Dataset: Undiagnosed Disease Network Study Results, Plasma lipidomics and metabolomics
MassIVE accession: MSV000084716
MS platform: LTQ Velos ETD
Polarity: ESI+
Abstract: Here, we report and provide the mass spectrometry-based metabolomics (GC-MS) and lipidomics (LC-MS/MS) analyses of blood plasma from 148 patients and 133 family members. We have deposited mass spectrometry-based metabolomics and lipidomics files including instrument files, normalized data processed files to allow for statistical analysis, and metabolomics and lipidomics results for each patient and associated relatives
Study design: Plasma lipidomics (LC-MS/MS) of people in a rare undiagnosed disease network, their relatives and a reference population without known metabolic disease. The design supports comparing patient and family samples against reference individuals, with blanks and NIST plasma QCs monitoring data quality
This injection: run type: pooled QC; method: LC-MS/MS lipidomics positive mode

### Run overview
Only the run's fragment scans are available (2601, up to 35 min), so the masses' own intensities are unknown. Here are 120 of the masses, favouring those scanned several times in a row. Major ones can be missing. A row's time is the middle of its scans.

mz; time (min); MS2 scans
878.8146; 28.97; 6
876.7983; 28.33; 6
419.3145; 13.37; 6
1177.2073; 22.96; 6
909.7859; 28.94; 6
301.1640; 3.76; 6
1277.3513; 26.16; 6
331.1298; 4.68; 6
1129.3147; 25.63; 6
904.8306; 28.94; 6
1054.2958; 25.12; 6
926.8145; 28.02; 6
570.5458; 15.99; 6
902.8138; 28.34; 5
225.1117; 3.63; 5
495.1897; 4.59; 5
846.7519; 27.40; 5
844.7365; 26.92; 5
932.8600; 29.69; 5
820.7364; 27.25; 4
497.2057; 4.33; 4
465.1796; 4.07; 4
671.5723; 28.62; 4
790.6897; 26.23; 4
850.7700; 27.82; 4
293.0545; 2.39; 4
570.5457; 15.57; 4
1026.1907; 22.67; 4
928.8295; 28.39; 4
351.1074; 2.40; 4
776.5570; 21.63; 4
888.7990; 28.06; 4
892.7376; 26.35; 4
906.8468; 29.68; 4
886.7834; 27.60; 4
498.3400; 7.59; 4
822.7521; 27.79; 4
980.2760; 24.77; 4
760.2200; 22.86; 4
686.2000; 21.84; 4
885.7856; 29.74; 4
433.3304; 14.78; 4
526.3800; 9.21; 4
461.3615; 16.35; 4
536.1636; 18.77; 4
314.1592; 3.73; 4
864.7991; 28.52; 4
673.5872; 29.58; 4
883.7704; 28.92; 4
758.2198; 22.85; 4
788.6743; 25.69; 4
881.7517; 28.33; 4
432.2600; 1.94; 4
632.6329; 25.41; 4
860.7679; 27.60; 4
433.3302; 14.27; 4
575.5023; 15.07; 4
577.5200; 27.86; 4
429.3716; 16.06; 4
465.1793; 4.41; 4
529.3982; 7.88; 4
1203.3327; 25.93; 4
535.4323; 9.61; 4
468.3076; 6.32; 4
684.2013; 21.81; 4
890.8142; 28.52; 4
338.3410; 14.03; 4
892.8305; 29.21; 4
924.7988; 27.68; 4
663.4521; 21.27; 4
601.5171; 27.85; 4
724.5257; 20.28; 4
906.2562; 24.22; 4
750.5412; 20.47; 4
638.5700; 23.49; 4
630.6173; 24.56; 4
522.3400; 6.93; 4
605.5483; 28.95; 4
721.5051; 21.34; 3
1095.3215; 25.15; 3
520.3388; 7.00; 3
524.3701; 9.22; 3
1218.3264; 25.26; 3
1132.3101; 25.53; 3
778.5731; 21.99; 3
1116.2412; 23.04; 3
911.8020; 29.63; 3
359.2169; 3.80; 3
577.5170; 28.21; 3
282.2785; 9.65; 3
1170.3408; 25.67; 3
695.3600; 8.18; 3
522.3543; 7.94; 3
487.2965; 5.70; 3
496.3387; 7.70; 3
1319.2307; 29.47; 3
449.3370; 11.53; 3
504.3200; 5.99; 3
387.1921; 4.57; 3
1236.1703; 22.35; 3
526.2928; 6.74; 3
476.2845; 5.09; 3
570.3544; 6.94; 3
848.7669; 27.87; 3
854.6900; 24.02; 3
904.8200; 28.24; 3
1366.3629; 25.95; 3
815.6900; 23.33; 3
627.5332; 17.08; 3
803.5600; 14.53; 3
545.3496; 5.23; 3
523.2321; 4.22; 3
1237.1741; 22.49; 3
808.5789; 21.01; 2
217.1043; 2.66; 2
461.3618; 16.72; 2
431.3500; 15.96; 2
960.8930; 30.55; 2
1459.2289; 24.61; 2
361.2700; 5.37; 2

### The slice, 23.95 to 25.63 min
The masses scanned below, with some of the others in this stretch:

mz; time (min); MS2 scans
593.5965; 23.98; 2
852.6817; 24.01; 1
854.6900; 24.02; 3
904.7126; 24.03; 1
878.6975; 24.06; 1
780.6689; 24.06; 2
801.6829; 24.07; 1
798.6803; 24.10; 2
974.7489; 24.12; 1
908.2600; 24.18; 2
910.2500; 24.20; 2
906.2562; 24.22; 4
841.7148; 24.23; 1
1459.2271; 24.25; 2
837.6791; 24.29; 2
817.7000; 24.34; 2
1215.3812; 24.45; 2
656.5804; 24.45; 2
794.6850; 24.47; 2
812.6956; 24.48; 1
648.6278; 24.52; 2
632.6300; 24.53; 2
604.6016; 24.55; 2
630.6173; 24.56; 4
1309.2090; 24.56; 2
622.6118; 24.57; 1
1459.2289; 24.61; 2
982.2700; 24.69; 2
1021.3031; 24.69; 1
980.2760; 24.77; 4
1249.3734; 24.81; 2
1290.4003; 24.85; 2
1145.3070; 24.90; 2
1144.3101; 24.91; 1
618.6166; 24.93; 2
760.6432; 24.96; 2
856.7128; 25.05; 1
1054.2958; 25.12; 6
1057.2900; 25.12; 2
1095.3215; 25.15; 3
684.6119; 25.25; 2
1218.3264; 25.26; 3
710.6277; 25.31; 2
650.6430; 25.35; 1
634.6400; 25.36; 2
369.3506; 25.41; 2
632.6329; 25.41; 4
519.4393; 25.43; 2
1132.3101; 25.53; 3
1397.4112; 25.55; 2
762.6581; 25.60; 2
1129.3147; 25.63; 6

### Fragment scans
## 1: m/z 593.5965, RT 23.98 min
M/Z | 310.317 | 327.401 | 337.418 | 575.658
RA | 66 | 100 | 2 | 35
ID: Best ion formula, uncertain: C38H77N2O2+. A better scan would help confirm this. Much of the strong signal is not assigned to this ion.

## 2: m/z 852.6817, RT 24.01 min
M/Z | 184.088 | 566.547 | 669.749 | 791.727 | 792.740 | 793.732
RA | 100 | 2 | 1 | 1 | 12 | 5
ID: Probably PC O-42:4, C50H94NO7P, as [M+H]+. A better scan would help confirm this. Confidence 0.75.

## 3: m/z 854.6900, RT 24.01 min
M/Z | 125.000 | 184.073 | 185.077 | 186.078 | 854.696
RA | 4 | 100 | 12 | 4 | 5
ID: A weak lead: PC O-42:4, C50H94NO7P, [M+H]+. The selected precursor is its M+2 isotope peak. Confidence 0.64.

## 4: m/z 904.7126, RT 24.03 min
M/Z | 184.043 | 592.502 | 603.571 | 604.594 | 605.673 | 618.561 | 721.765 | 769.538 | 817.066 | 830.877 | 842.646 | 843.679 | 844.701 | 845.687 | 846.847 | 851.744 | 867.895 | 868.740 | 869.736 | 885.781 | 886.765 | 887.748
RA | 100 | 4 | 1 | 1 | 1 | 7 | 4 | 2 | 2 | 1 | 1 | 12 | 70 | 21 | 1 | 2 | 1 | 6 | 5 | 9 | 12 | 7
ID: Best ion formula, uncertain: C54H99NO7P+. A better scan would help confirm this.

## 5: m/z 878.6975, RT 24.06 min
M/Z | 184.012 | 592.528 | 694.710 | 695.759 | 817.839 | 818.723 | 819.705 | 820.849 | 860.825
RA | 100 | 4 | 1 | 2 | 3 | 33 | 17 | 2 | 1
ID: Best ion formula, uncertain: C52H97NO7P+. A better scan would help confirm this.

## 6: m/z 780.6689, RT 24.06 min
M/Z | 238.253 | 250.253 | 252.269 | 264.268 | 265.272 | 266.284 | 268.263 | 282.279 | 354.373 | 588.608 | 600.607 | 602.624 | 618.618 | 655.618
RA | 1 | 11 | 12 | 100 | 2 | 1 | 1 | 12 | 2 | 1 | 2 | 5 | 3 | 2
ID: C47H90NO7+; most likely C47H91NO8 as [M+H-H2O]+. No structure assigned. Confidence 0.99.
Peaks: 250.253: C17H32N+ | 252.269: C17H34N+ | 264.268: C18H34N+ | 282.279: C18H36NO+ | 602.624: C41H80NO+

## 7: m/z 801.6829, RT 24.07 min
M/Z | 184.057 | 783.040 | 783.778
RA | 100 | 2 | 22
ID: Best ion formula, uncertain: C46H94N2O6P+. Much of the strong signal is not assigned to this ion.

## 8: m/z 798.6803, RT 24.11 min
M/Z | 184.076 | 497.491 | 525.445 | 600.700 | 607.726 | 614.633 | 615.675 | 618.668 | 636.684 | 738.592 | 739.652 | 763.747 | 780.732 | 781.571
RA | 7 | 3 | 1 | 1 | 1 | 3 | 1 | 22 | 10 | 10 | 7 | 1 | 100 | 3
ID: The ion is C47H92NO8+. A better scan would help confirm this.

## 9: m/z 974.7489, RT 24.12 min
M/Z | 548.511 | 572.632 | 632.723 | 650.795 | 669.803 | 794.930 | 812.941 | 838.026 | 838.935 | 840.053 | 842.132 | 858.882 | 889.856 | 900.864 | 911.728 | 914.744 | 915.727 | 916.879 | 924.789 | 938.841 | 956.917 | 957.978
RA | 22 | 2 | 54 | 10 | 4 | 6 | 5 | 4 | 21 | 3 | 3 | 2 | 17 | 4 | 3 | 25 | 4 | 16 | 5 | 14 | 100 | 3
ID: Best ion formula, uncertain: C54H104NO13+. A better scan would help confirm this.

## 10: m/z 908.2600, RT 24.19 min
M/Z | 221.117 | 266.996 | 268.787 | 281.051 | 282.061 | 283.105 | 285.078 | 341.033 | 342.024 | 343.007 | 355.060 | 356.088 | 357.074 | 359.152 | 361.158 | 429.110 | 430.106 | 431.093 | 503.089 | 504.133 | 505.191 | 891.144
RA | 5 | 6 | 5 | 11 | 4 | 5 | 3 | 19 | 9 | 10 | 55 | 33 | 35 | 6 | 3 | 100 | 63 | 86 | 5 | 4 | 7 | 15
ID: Reads as siloxane background ion. A better scan would help confirm this. Confidence 0.93.

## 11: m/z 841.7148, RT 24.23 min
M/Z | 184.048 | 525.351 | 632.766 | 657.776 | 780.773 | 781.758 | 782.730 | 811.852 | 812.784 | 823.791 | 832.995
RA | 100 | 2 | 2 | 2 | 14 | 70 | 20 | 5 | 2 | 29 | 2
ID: Best ion formula, uncertain: C49H98N2O6P+. A better scan would help confirm this.

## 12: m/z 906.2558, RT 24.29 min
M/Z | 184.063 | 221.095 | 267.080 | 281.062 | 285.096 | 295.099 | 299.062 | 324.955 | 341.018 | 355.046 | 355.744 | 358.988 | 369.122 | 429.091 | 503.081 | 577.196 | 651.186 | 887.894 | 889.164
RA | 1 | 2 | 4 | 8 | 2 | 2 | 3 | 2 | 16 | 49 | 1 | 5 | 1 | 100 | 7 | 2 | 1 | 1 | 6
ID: Reads as siloxane background ion. A better scan would help confirm this. Confidence 0.93.

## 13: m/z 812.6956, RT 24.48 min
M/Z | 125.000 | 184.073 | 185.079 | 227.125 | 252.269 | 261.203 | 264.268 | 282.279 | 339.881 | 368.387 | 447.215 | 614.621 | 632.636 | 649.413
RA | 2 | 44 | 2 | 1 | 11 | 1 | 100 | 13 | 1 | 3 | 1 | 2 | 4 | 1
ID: The fragments point to hexosylceramide: HexCer 18:1;O2/24:0, C48H93NO8, [M+H]+.
Peaks: 252.269: C17H34N+ | 264.268: C18H34N+ | 282.279: C18H36NO+

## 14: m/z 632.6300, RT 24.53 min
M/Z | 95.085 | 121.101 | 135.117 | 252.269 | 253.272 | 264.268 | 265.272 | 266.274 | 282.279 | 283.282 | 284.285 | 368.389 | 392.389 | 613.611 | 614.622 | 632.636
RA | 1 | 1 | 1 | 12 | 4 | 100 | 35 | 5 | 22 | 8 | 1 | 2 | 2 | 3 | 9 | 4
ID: The fragments point to ceramide: Cer 18:1;O2/24:0, C42H83NO3, [M+H-H2O]+.
Peaks: 252.269: C17H34N+ | 264.268: C18H34N+ | 282.279: C18H36NO+ | 614.622: C42H80NO+ loss of H2O | 632.636: C42H82NO2+ precursor

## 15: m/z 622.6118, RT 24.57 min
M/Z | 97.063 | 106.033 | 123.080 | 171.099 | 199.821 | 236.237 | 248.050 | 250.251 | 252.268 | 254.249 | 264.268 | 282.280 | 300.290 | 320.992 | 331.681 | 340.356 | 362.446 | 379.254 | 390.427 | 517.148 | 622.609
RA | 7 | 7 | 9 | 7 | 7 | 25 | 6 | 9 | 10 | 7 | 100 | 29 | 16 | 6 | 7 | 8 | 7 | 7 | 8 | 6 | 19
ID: Level 3: Cer 18:1;O2/22:0 | C40H79NO3 | [M+H]+.
Peaks: 123.080: C8H11O+ | 236.237: C16H30N+ | 252.268: C17H34N+ | 264.268: C18H34N+ | 282.280: C18H36NO+ | 300.290: C18H38NO2+ | 340.356: C22H46NO+ | 622.609: C40H80NO3+ precursor

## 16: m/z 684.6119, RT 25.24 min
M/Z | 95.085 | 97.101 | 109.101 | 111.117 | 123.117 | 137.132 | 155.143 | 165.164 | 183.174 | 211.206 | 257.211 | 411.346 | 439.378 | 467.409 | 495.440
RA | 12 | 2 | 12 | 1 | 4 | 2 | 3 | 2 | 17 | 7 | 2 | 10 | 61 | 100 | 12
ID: triacylglycerol; TG 38:0; C41H78O6; [M+NH4]+.
Peaks: 95.085: C7H11+ | 109.101: C8H13+ | 123.117: C9H15+ | 183.174: C12H23O+ | 211.206: C14H27O+ | 411.346: C25H47O4+ | 439.378: C27H51O4+ | 467.409: C29H55O4+ | 495.440: C31H59O4+

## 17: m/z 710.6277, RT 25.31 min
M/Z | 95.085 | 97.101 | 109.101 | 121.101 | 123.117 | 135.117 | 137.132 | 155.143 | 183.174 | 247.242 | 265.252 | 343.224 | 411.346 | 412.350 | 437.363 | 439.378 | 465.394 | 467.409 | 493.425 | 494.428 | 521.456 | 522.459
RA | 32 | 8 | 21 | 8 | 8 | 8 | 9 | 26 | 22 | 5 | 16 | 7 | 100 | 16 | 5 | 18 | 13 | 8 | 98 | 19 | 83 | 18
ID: Level 3: TG 40:1 | C43H80O6 | [M+NH4]+.
Peaks: 95.085: C7H11+ | 97.101: C7H13+ | 109.101: C8H13+ | 121.101: C9H13+ | 123.117: C9H15+ | 135.117: C10H15+ | 137.132: C10H17+ | 155.143: C10H19O+ | 183.174: C12H23O+ | 247.242: C18H31+ | 265.252: C18H33O+ | 411.346: C25H47O4+ | 437.363: C27H49O4+ | 439.378: C27H51O4+ | 465.394: C29H53O4+ | 467.409: C29H55O4+ | 493.425: C31H57O4+ | 521.456: C33H61O4+

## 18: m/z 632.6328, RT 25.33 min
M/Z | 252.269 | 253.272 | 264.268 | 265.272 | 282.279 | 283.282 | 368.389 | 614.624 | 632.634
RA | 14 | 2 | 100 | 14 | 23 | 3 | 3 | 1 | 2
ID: [M+H-H2O]+ of Cer 18:1;O2/24:0, C42H83NO3 (rule-based lipid annotation).
Peaks: 252.269: C17H34N+ | 264.268: C18H34N+ | 282.279: C18H36NO+ | 632.634: C42H82NO2+ precursor

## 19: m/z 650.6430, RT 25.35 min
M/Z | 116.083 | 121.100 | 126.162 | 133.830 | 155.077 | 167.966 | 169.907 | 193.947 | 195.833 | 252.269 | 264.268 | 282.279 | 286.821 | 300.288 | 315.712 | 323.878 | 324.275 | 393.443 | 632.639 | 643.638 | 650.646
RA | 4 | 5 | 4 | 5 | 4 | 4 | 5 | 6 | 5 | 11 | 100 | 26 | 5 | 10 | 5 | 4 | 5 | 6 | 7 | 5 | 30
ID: Comes out with scan 18, and together they fit one molecule, C42H83NO3, as [M+H-H2O]+ there and [M+H]+ here. Cer 18:1;O2/24:0, C42H83NO3, [M+H]+; ceramide by its class-specific fragments.
Peaks: 121.100: C9H13+ | 252.269: C17H34N+ | 264.268: C18H34N+ | 282.279: C18H36NO+ | 300.288: C18H38NO2+ | 650.646: C42H84NO3+ precursor

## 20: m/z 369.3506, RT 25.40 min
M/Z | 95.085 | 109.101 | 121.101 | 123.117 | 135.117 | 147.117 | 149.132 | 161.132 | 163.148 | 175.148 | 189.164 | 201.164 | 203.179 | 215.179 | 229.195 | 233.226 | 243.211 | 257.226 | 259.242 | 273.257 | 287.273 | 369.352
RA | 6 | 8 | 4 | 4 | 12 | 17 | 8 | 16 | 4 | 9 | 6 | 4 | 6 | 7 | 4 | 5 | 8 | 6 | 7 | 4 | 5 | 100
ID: The ion is C27H45+. Confidence 1.00. Likely class: Steroids and steroid derivatives.
Peaks: 95.085: C7H11+ | 109.101: C8H13+ | 121.101: C9H13+ | 123.117: C9H15+ | 135.117: C10H15+ | 147.117: C11H15+ | 149.132: C11H17+ | 161.132: C12H17+ | 163.148: C12H19+ | 175.148: C13H19+ | 189.164: C14H21+ | 201.164: C15H21+ | 203.179: C15H23+ | 215.179: C16H23+ | 229.195: C17H25+ | 233.226: C17H29+ | 243.211: C18H27+ | 257.226: C19H29+ | 259.242: C19H31+ | 273.257: C20H33+ loss of C7H12 | 287.273: C21H35+ loss of C6H10 | 369.352: C27H45+ precursor

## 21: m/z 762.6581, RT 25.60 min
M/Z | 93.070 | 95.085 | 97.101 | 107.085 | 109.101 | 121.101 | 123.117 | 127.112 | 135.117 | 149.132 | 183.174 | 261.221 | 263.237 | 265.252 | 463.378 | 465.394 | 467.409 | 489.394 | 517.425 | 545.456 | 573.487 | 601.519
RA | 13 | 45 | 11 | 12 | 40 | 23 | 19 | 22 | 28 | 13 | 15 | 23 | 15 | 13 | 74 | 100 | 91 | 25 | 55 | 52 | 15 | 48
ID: Lipid: TG 44:3 (C47H84O6, [M+NH4]+).
Peaks: 93.070: C7H9+ | 95.085: C7H11+ | 97.101: C7H13+ | 107.085: C8H11+ | 109.101: C8H13+ | 121.101: C9H13+ | 123.117: C9H15+ | 127.112: C8H15O+ | 135.117: C10H15+ | 149.132: C11H17+ | 183.174: C12H23O+ | 261.221: C18H29O+ | 263.237: C18H31O+ | 265.252: C18H33O+ | 463.378: C29H51O4+ | 465.394: C29H53O4+ | 467.409: C29H55O4+ | 489.394: C31H53O4+ | 517.425: C33H57O4+ | 545.456: C35H61O4+ | 573.487: C37H65O4+ | 601.519: C39H69O4+

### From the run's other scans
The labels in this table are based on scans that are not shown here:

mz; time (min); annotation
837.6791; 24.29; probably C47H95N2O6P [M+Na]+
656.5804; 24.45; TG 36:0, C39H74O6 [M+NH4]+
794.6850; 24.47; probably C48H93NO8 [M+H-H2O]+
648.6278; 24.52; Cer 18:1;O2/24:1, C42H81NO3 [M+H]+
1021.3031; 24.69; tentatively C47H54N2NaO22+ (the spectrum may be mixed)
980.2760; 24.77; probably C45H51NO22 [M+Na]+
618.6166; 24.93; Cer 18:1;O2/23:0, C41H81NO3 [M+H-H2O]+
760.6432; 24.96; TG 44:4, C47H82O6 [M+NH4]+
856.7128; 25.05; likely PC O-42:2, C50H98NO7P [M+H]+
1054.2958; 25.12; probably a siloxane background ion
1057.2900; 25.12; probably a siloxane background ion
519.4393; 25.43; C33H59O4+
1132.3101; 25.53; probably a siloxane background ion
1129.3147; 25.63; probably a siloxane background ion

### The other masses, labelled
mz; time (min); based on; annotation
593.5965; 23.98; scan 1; tentatively C38H77N2O2+ (the spectrum may be mixed)
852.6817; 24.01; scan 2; likely PC O-42:4, C50H94NO7P [M+H]+
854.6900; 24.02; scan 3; perhaps an isotope peak of C50H95NO7P+
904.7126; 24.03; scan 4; tentatively C54H99NO7P+
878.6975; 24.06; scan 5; tentatively C52H97NO7P+
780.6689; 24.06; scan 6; probably C47H91NO8 [M+H-H2O]+
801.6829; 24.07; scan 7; tentatively C46H94N2O6P+ (the spectrum may be mixed)
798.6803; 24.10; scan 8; probably C47H92NO8+
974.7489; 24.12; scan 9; tentatively C54H104NO13+
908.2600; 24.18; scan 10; probably a siloxane background ion
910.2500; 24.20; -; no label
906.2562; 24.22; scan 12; probably a siloxane background ion
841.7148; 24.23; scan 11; tentatively C49H98N2O6P+
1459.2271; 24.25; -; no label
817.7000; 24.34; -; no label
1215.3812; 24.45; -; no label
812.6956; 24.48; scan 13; HexCer 18:1;O2/24:0, C48H93NO8 [M+H]+
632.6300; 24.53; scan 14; Cer 18:1;O2/24:0, C42H83NO3 [M+H-H2O]+
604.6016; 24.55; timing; probably [M+H-H2O]+ of the molecule that gives 622.6118 (Cer 18:1;O2/22:0)
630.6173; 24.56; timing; probably [M+H-H2O]+ of the molecule that gives 648.6278 (Cer 18:1;O2/24:1)
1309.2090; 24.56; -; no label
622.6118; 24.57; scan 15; Cer 18:1;O2/22:0, C40H79NO3 [M+H]+
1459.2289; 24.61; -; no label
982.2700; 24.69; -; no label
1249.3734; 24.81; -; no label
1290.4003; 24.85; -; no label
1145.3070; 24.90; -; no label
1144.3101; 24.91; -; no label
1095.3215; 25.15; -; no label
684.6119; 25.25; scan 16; TG 38:0, C41H78O6 [M+NH4]+
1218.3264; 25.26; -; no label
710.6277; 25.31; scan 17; TG 40:1, C43H80O6 [M+NH4]+
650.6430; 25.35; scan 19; Cer 18:1;O2/24:0, C42H83NO3 [M+H]+
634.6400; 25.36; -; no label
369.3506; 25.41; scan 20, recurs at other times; C27H45+ (perhaps background, or a peak's tail)
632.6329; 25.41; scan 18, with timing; probably [M+H-H2O]+ of the molecule that gives 650.6430 (Cer 18:1;O2/24:0)
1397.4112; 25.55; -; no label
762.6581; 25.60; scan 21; TG 44:3, C47H84O6 [M+NH4]+

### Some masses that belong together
- At 24.52 min, 2 masses probably come from one molecule, Cer 18:1;O2/24:1 (C42H81NO3): 648.6278 [M+H]+ and 630.6173 [M+H-H2O]+.
- At 24.57 min, 2 masses probably come from one molecule, Cer 18:1;O2/22:0 (C40H79NO3): 622.6118 [M+H]+ and 604.6016 [M+H-H2O]+.
- At 25.35 min, 2 masses probably come from one molecule, Cer 18:1;O2/24:0 (C42H83NO3): 650.6430 [M+H]+ and 632.6329 [M+H-H2O]+.